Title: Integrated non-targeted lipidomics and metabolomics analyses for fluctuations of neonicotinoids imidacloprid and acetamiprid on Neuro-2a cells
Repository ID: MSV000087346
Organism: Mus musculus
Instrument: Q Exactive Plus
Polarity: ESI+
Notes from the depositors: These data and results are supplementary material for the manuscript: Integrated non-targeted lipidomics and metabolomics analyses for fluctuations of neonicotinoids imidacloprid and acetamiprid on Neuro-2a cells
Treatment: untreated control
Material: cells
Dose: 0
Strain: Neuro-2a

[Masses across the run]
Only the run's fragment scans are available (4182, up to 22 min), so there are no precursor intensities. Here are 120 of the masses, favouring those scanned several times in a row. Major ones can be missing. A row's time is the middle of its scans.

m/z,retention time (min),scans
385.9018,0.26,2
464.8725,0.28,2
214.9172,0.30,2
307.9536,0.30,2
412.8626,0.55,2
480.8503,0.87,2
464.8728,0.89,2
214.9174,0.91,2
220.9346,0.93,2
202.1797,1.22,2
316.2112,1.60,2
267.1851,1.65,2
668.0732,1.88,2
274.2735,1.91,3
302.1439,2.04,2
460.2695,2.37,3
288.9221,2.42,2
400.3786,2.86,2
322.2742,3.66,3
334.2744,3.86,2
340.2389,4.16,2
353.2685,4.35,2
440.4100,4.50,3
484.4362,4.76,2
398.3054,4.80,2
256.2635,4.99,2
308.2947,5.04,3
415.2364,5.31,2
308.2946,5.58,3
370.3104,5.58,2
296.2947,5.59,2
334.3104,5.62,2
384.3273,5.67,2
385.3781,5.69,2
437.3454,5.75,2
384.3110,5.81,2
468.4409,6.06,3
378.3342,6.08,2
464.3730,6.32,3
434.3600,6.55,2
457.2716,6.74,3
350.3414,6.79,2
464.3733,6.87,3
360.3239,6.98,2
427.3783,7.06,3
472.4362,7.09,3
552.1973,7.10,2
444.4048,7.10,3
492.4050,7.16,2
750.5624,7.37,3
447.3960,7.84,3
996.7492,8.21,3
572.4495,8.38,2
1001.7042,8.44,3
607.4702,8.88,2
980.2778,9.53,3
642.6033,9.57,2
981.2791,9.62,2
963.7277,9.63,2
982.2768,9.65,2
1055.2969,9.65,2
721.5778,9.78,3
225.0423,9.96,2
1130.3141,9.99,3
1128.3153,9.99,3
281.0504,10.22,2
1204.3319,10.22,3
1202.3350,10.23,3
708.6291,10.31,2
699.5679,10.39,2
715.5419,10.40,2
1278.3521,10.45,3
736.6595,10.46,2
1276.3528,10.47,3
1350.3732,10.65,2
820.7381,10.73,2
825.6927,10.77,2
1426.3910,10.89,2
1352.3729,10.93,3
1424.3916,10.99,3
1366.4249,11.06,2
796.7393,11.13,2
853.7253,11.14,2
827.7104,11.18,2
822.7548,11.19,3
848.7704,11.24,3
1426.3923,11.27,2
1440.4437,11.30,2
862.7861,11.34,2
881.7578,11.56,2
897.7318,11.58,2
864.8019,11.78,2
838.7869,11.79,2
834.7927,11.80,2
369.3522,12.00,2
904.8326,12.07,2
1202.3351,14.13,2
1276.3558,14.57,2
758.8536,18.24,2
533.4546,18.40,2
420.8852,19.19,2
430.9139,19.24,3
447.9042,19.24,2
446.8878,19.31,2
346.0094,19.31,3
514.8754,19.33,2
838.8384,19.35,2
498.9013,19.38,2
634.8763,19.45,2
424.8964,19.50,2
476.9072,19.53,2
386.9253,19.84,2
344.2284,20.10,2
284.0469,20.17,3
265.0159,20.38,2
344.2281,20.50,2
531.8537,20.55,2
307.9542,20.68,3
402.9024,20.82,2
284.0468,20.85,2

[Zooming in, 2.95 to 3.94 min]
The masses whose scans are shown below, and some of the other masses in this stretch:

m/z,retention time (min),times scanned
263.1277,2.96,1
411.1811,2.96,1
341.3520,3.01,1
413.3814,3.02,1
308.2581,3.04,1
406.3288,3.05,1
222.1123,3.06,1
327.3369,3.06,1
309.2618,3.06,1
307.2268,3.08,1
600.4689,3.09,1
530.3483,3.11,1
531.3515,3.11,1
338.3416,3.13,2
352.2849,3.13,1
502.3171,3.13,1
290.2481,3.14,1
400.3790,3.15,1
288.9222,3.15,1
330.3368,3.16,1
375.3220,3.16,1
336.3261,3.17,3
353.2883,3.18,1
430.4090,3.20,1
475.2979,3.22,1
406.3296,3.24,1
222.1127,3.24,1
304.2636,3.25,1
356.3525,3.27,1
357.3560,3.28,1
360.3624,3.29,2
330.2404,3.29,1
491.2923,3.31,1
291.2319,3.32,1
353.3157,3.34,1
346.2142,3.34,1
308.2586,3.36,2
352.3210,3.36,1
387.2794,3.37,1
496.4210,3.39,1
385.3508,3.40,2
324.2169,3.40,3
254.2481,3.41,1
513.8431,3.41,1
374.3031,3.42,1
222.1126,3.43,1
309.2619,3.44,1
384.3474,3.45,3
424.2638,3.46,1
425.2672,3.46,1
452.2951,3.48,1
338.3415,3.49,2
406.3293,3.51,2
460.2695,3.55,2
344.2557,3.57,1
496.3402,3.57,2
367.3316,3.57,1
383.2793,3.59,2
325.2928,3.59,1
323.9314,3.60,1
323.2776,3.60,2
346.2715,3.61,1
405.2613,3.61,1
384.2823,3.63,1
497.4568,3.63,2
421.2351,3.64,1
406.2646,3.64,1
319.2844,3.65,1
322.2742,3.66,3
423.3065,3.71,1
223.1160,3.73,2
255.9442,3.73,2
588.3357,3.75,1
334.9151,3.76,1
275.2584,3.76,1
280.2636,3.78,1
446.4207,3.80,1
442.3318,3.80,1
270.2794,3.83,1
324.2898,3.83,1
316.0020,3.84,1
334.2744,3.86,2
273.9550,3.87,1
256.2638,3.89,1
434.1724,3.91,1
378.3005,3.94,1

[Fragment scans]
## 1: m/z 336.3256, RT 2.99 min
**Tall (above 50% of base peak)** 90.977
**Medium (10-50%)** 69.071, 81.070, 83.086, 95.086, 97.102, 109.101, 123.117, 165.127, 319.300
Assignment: Tentative composition C22H42NO+.
Peak formulas, by exact mass:
- 69.071: C5H9+
- 81.070: C6H9+
- 83.086: C6H11+
- 95.086: C7H11+
- 97.102: C7H13+
- 109.101: C8H13+
- 165.127: C11H17O+ (loss of C11H25N)
- 319.300: C22H39O+ (loss of NH3)

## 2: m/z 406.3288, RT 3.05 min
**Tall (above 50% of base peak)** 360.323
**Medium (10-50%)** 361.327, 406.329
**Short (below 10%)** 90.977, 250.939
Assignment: Ion formula C23H45NNaO3+; adduct and structure open. This ion alone may not settle the call.
Peak formulas, by exact mass:
- 360.323: C22H43NNaO+ (loss of CH2O2)
- 406.329: C23H45NNaO3+ precursor

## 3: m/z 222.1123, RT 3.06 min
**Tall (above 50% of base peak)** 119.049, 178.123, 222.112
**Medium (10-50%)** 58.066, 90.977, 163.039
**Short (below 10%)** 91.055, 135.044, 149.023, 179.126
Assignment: Ion formula C12H16NO3+; adduct and structure open.
Structure candidates for C12H16NO3 [M]+, most likely first:
- C[N+](C)(C)CC(=O)c1ccc(C(=O)O)cc1 (in silico), p=9%
- C[N+](C)(C)C(C(=O)O)C(=O)c1ccccc1 (in silico), p=7%
- none of these, p=84%
Peak formulas, by exact mass:
- 58.066: C3H8N+ (loss of C9H8O3)
- 91.055: C7H7+ (loss of C5H9NO3)
- 119.049: C8H7O+ (loss of C4H9NO2)
- 135.044: C8H7O2+ (loss of C4H9NO)
- 149.023: C8H5O3+ (loss of C4H11N)
- 163.039: C9H7O3+ (loss of C3H9N)
- 178.123: C11H16NO+ (loss of CO2)
- 222.112: C12H16NO3+ precursor

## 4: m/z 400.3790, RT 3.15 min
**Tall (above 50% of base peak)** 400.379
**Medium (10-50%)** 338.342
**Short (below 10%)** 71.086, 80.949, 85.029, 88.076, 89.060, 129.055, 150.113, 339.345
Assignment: Ion formula C24H50NO3+; adduct and structure open.
Peak formulas, by exact mass:
- 71.086: C5H11+
- 85.029: C4H5O2+
- 88.076: C4H10NO+
- 129.055: C6H9O3+
- 150.113: C6H16NO3+
- 338.342: C22H44NO+ (loss of C2H6O2)
- 400.379: C24H50NO3+ precursor

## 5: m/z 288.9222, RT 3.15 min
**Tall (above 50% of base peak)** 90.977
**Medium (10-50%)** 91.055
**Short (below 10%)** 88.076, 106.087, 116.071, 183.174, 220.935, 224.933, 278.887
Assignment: Likely inorganic or metal-containing ion.

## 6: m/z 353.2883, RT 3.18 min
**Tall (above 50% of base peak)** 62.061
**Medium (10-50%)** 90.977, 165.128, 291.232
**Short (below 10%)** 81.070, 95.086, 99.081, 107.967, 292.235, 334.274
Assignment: Likely formula C21H37NO3 ([M+H]+, ion C21H38NO3+). What was isolated is the M+1 isotope of that ion.

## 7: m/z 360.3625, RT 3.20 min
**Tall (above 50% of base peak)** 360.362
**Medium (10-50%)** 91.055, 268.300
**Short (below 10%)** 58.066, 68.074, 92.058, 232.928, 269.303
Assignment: Ion formula C25H46N+; adduct and structure open.
Peak formulas, by exact mass:
- 58.066: C3H8N+
- 91.055: C7H7+
- 268.300: C18H38N+ (loss of C7H8)
- 360.362: C25H46N+ precursor

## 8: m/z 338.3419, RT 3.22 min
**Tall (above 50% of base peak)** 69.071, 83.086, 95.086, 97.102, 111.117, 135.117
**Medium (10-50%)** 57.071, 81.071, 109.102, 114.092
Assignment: Ion formula C22H44NO+; adduct and structure open. Class: Fatty Acyls.
Peak formulas, by exact mass:
- 57.071: C4H9+
- 69.071: C5H9+
- 81.071: C6H9+
- 83.086: C6H11+
- 95.086: C7H11+
- 97.102: C7H13+
- 109.102: C8H13+
- 111.117: C8H15+
- 114.092: C6H12NO+
- 135.117: C10H15+

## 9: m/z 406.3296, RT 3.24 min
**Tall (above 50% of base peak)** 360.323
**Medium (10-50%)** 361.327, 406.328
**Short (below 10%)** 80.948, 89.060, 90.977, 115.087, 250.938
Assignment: Ion formula C23H45NNaO3+; adduct and structure open. This ion alone may not settle the call.
Peak formulas, by exact mass:
- 360.323: C22H43NNaO+ (loss of CH2O2)
- 406.328: C23H45NNaO3+ precursor

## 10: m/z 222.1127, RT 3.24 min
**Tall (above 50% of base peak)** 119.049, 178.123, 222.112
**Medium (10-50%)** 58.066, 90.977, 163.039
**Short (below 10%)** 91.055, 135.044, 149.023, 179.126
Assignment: Ion formula C12H16NO3+; adduct and structure open.
Structure candidates for C12H16NO3 [M]+, most likely first:
- C[N+](C)(C)CC(=O)c1ccc(C(=O)O)cc1 (in silico), p=9%
- C[N+](C)(C)C(C(=O)O)C(=O)c1ccccc1 (in silico), p=7%
- none of these, p=84%
Peak formulas, by exact mass:
- 58.066: C3H8N+ (loss of C9H8O3)
- 91.055: C7H7+ (loss of C5H9NO3)
- 119.049: C8H7O+ (loss of C4H9NO2)
- 135.044: C8H7O2+ (loss of C4H9NO)
- 149.023: C8H5O3+ (loss of C4H11N)
- 163.039: C9H7O3+ (loss of C3H9N)
- 178.123: C11H16NO+ (loss of CO2)
- 222.112: C12H16NO3+ precursor

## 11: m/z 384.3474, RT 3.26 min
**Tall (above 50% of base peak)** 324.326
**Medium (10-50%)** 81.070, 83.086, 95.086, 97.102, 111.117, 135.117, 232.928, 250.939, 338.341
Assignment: Ion formula C23H46NO3+; adduct and structure open.
Peak formulas, by exact mass:
- 81.070: C6H9+
- 83.086: C6H11+
- 95.086: C7H11+
- 97.102: C7H13+
- 111.117: C8H15+
- 135.117: C10H15+
- 324.326: C21H42NO+ (loss of C2H4O2)

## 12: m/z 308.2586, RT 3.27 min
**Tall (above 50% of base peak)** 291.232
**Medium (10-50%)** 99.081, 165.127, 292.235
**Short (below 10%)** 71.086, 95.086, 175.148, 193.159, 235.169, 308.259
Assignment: Ion formula C19H34NO2+; adduct and structure open.
Peak formulas, by exact mass:
- 71.086: C5H11+
- 95.086: C7H11+
- 99.081: C6H11O+
- 165.127: C11H17O+ (loss of C8H17NO)
- 175.148: C13H19+ (loss of C6H15NO2)
- 193.159: C13H21O+ (loss of C6H13NO)
- 235.169: C15H23O2+ (loss of C4H11N)
- 291.232: C19H31O2+ (loss of NH3)
- 308.259: C19H34NO2+ precursor

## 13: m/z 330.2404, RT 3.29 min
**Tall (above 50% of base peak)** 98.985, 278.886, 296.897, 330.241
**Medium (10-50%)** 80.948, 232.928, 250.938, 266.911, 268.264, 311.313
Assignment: Ion formula C19H33NNaO2+; adduct and structure open. This ion alone may not settle the call.

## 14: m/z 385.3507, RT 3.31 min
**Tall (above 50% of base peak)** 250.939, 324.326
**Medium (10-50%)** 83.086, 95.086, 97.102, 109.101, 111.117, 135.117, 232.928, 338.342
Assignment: Ion formula C23H46NO3+; adduct and structure open. What was isolated is the M+1 isotope of that ion.

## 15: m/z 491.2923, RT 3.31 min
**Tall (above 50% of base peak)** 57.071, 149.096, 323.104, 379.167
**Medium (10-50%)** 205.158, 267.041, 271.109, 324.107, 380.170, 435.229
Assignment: Likely formula C28H43O5P ([M+H]+, ion C28H44O5P+). A better scan would help confirm this.
Peak formulas, by exact mass:
- 57.071: C4H9+
- 149.096: C10H13O+
- 205.158: C14H21O+
- 267.041: C12H12O5P+
- 271.109: C13H20O4P+
- 323.104: C16H20O5P+ (loss of C12H24)
- 379.167: C20H28O5P+ (loss of C8H16)
- 435.229: C24H36O5P+ (loss of C4H8)

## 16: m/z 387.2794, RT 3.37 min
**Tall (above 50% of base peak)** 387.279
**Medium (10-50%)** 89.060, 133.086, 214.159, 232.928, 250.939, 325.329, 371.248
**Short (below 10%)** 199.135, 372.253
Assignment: Likely formula C27H34N2 ([M+H]+, ion C27H35N2+).

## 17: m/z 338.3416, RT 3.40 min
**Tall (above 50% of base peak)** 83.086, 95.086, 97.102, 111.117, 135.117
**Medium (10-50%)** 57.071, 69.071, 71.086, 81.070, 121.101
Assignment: Ion formula C22H44NO+; adduct and structure open. Class: Fatty Acyls.
Peak formulas, by exact mass:
- 57.071: C4H9+
- 69.071: C5H9+
- 71.086: C5H11+
- 81.070: C6H9+
- 83.086: C6H11+
- 95.086: C7H11+
- 97.102: C7H13+
- 111.117: C8H15+
- 121.101: C9H13+
- 135.117: C10H15+

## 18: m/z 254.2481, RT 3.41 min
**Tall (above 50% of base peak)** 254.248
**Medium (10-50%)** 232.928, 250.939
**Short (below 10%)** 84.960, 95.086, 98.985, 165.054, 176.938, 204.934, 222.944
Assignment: Small ions: 95.086 C7H11+.

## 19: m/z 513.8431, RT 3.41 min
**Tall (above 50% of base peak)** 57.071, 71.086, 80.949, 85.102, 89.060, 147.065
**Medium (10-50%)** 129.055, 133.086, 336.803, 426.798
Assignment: Small ions: 89.060 C4H9O2+, 85.102 C6H13+, 71.086 C5H11+, 57.071 C4H9+. Commonly read as 89.060 (polyethylene glycol unit), though other structures fit.

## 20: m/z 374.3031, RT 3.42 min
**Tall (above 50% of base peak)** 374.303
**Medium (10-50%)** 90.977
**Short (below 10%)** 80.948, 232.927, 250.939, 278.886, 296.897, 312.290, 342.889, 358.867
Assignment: Ion formula C22H41NNaO2+; adduct and structure open. This ion alone may not settle the call.

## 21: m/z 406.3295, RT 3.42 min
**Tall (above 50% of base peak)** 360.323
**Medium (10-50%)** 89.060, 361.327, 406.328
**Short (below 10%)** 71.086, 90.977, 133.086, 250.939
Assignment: Ion formula C23H45NNaO3+; adduct and structure open. This ion alone may not settle the call.
Peak formulas, by exact mass:
- 360.323: C22H43NNaO+ (loss of CH2O2)
- 406.328: C23H45NNaO3+ precursor

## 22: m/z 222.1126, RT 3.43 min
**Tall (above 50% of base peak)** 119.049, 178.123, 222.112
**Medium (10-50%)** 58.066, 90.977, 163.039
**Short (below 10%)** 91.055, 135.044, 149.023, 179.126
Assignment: Ion formula C12H16NO3+; adduct and structure open.
Structure candidates for C12H16NO3 [M]+, most likely first:
- C[N+](C)(C)CC(=O)c1ccc(C(=O)O)cc1 (in silico), p=9%
- C[N+](C)(C)C(C(=O)O)C(=O)c1ccccc1 (in silico), p=7%
- none of these, p=84%
Peak formulas, by exact mass:
- 58.066: C3H8N+ (loss of C9H8O3)
- 91.055: C7H7+ (loss of C5H9NO3)
- 119.049: C8H7O+ (loss of C4H9NO2)
- 135.044: C8H7O2+ (loss of C4H9NO)
- 149.023: C8H5O3+ (loss of C4H11N)
- 163.039: C9H7O3+ (loss of C3H9N)
- 178.123: C11H16NO+ (loss of CO2)
- 222.112: C12H16NO3+ precursor

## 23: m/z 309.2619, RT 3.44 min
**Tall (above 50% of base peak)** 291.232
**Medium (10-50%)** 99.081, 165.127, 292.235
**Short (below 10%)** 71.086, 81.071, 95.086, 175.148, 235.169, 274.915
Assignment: Tentative composition C19H34NO2+. What was isolated is the M+1 isotope of that ion.

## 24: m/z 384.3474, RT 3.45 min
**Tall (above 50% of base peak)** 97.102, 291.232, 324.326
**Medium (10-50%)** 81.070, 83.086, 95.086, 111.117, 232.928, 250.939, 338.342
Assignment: Ion formula C23H46NO3+; adduct and structure open.
Peak formulas, by exact mass:
- 81.070: C6H9+
- 83.086: C6H11+
- 95.086: C7H11+
- 97.102: C7H13+
- 111.117: C8H15+
- 324.326: C21H42NO+ (loss of C2H4O2)
- 338.342: C22H44NO+ (loss of CH2O2)

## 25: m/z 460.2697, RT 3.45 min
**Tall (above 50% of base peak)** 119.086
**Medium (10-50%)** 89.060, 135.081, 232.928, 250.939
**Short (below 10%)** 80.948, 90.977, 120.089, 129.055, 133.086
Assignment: Small ions: 119.086 C9H11+, 89.060 C4H9O2+. Ranked ion formulas (unconfirmed): C26H38NO6+ 0.38. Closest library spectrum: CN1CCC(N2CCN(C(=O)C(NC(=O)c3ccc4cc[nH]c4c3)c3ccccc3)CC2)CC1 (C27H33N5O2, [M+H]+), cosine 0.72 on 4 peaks; too weak to name it.

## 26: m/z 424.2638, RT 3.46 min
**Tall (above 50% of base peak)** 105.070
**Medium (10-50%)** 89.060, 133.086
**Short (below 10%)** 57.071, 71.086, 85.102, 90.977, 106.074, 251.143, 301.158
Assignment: Small ions: 105.070 C8H9+, 89.060 C4H9O2+. Commonly read as 89.060 (polyethylene glycol unit), though other structures fit.

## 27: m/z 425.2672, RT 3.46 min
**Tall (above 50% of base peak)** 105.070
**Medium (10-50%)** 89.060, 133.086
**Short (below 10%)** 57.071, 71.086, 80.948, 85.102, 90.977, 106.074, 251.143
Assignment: Small ions: 105.070 C8H9+, 89.060 C4H9O2+. Commonly read as 89.060 (polyethylene glycol unit), though other structures fit.

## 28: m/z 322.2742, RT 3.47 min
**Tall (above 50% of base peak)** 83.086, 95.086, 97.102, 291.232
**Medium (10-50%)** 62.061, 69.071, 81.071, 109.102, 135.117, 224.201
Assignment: N-acylethanolamine; NAE 18:3; C20H35NO2; [M+H]+. Double-bond position and branching are not determined.
Peak formulas, by exact mass:
- 62.061: C2H8NO+
- 69.071: C5H9+
- 81.071: C6H9+
- 83.086: C6H11+
- 95.086: C7H11+
- 97.102: C7H13+
- 109.102: C8H13+
- 135.117: C10H15+ (loss of C10H21NO2)
- 224.201: C14H26NO+ (loss of C6H10O)
- 291.232: C19H31O2+ (loss of CH5N)

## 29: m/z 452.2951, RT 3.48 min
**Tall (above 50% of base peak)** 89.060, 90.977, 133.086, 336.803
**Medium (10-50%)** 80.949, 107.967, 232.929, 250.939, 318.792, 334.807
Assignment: Small ions: 89.060 C4H9O2+. Commonly read as 89.060 (polyethylene glycol unit), though other structures fit.

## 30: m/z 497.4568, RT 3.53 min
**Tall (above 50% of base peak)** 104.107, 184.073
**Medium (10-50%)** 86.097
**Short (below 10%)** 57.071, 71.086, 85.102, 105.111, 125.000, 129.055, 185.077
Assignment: Small ions: 104.107 C5H14NO+, 86.097 C5H12N+, 71.086 C5H11+. Commonly read as 104.107 (choline), though other structures fit.

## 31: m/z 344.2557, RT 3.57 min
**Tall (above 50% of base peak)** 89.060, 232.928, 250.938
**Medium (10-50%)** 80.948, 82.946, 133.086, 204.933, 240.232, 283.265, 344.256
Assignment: Ion formula C20H35NNaO2+; adduct and structure open. This ion alone may not settle the call. Much of the strong signal is not assigned to this ion.

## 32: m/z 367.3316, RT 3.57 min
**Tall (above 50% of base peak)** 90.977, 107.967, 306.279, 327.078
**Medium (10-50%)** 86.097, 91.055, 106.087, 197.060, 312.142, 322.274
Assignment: Tentative composition C22H43N2O2+. This spectrum alone may not be enough to confirm it.

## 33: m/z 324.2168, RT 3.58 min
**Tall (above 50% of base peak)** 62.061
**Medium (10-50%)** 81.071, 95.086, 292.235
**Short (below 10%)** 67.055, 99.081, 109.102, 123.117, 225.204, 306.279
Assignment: Tentative composition C18H30NO4+. A better scan would help confirm this.
Peak formulas, by exact mass:
- 67.055: C5H7+
- 81.071: C6H9+
- 95.086: C7H11+
- 99.081: C6H11O+
- 109.102: C8H13+

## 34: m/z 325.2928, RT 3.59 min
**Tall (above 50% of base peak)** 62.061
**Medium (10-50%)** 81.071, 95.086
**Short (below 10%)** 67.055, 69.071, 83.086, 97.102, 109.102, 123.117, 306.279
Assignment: Likely the lipid NAE 18:2 (C20H37NO2, [M+H]+). What was isolated is the M+1 isotope of that ion.

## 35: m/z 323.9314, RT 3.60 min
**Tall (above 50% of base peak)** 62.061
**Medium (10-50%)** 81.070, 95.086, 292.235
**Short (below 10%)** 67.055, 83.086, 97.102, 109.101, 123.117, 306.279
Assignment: Small ions: 109.101 C8H13+, 95.086 C7H11+, 81.070 C6H9+, 62.061 C2H8NO+.

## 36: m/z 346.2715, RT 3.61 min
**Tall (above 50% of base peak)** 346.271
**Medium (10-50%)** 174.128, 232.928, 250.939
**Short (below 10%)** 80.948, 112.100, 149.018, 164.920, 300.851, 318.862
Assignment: Ion formula C20H37NNaO2+; adduct and structure open. This ion alone may not settle the call.

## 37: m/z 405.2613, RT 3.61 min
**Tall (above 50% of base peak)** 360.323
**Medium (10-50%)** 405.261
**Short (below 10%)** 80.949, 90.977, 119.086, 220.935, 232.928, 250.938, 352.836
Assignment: Ion formula C22H38NaO5+; adduct and structure open. This ion alone may not settle the call. Much of the strong signal is not assigned to this ion.

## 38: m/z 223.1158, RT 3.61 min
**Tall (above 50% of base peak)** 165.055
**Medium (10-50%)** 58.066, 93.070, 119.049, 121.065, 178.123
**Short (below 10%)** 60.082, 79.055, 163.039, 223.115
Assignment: Ion formula C12H16NO3+; adduct and structure open. What was isolated is the M+1 isotope of that ion.

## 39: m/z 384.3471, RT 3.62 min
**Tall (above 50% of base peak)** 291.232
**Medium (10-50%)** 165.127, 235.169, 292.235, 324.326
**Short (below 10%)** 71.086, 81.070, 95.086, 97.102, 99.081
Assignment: Ion formula C23H46NO3+; adduct and structure open. Much of the strong signal is not assigned to this ion.

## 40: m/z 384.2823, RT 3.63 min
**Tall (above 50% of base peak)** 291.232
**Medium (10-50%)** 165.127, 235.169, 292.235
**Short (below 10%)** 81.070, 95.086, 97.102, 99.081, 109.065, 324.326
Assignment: Likely formula C22H38O5 ([M+H]+, ion C22H39O5+). What was isolated is the M+1 isotope of that ion.

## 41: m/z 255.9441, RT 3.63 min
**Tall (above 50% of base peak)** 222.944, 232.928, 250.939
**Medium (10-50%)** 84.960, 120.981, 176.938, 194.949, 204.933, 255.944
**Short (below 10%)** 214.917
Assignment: Likely inorganic or metal-containing ion.

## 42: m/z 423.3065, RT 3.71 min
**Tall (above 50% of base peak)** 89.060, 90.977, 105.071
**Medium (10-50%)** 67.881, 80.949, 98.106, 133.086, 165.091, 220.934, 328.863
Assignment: Small ions: 105.071 C8H9+, 89.060 C4H9O2+. Commonly read as 89.060 (polyethylene glycol unit), though other structures fit.

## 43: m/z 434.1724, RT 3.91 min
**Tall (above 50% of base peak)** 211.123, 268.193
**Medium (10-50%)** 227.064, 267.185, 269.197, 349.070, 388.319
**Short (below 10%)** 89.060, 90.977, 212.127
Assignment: Tentative composition C25H28N3S2+.
Peak formulas, by exact mass:
- 211.123: C14H15N2+
- 227.064: C13H11N2S+
- 267.185: C18H23N2+ (loss of C7H5NS2)
- 268.193: C18H24N2+•
- 349.070: C19H15N3S2+•

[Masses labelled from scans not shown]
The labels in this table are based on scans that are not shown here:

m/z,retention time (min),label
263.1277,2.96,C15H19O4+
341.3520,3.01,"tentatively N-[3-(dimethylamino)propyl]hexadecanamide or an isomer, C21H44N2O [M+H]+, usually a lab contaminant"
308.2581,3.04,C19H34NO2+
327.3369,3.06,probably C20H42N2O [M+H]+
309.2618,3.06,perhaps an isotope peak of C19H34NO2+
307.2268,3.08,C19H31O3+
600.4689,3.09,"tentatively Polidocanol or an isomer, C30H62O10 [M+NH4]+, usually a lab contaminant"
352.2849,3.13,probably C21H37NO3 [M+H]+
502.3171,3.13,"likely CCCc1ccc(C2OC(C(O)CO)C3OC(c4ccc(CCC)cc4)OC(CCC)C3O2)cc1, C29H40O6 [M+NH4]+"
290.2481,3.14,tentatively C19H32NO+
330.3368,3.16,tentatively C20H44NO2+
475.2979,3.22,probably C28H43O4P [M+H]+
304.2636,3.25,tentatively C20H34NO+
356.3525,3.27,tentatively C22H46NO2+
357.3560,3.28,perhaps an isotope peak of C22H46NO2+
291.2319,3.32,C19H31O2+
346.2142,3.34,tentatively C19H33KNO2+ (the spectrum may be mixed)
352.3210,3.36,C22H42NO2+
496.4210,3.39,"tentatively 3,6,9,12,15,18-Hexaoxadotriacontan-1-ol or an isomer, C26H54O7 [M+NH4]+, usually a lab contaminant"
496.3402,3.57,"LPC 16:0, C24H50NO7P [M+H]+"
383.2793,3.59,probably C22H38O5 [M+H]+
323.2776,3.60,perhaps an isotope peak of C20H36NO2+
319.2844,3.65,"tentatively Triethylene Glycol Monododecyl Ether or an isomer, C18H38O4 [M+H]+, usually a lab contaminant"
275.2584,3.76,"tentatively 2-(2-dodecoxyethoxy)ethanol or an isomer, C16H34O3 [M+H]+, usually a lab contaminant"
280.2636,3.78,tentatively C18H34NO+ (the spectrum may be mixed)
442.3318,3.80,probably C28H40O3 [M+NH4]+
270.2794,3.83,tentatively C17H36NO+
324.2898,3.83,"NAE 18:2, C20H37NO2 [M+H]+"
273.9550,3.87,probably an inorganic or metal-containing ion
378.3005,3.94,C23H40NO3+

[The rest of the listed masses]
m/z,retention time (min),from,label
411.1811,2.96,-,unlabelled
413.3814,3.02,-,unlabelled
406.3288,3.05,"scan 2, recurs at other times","probably C23H45NNaO3+ (perhaps background, or a peak's tail)"
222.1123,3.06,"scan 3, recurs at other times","C12H16NO3+ (perhaps background, or a peak's tail)"
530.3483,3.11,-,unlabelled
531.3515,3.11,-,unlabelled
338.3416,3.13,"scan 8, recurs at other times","C22H44NO+ (perhaps background, or a peak's tail)"
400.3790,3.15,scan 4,C24H50NO3+
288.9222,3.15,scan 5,probably an inorganic or metal-containing ion
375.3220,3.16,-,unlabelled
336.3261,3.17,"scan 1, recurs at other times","tentatively C22H42NO+ (perhaps background, or a peak's tail)"
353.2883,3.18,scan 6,perhaps an isotope peak of C21H38NO3+
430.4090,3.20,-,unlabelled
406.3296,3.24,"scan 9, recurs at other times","probably C23H45NNaO3+ (perhaps background, or a peak's tail)"
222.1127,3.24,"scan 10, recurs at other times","C12H16NO3+ (perhaps background, or a peak's tail)"
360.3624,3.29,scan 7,C25H46N+
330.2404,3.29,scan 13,probably C19H33NNaO2+
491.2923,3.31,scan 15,probably C28H43O5P [M+H]+
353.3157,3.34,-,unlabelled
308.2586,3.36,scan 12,C19H34NO2+
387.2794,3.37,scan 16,probably C27H34N2 [M+H]+
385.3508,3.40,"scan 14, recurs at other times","perhaps an isotope peak of C23H46NO3+ (perhaps background, or a peak's tail)"
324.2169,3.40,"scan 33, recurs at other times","tentatively C18H30NO4+ (perhaps background, or a peak's tail)"
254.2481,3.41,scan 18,unlabelled
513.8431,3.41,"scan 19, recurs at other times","unlabelled (perhaps background, or a peak's tail)"
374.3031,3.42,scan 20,probably C22H41NNaO2+
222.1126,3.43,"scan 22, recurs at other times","C12H16NO3+ (perhaps background, or a peak's tail)"
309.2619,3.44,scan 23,perhaps an isotope peak of C19H34NO2+
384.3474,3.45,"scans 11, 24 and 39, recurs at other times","C23H46NO3+ (perhaps background, or a peak's tail)"
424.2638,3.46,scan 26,unlabelled
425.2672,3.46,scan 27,unlabelled
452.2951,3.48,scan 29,unlabelled
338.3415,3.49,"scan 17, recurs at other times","C22H44NO+ (perhaps background, or a peak's tail)"
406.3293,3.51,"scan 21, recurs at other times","probably C23H45NNaO3+ (perhaps background, or a peak's tail)"
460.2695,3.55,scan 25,unlabelled
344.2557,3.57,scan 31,probably C20H35NNaO2+ (the spectrum may be mixed)
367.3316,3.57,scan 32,tentatively C22H43N2O2+
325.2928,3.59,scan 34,perhaps an isotope peak of C20H38NO2+
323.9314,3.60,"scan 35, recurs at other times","unlabelled (perhaps background, or a peak's tail)"
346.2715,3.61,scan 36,probably C20H37NNaO2+
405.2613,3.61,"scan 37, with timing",probably [M+Na]+ of the molecule that gives 383.2793 (C22H38O5)
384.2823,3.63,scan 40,perhaps an isotope peak of C22H39O5+
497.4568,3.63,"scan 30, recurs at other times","unlabelled (perhaps background, or a peak's tail)"
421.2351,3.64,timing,probably [M+K]+ of the molecule that gives 383.2793 (C22H38O5)
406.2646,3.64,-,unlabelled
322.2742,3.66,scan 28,"NAE 18:3, C20H35NO2 [M+H]+"
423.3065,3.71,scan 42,unlabelled
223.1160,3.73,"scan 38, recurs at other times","perhaps an isotope peak of C12H16NO3+ (perhaps background, or a peak's tail)"
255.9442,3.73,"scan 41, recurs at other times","probably an inorganic or metal-containing ion (perhaps background, or a peak's tail)"
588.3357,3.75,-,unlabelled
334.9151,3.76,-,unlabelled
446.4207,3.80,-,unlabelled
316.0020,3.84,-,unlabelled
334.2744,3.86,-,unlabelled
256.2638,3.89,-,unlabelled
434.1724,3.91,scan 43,tentatively C25H28N3S2+

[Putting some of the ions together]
- At 3.59 min, 3 masses probably come from one molecule, C22H38O5: 383.2793 [M+H]+, 405.2613 [M+Na]+ and 421.2351 [M+K]+.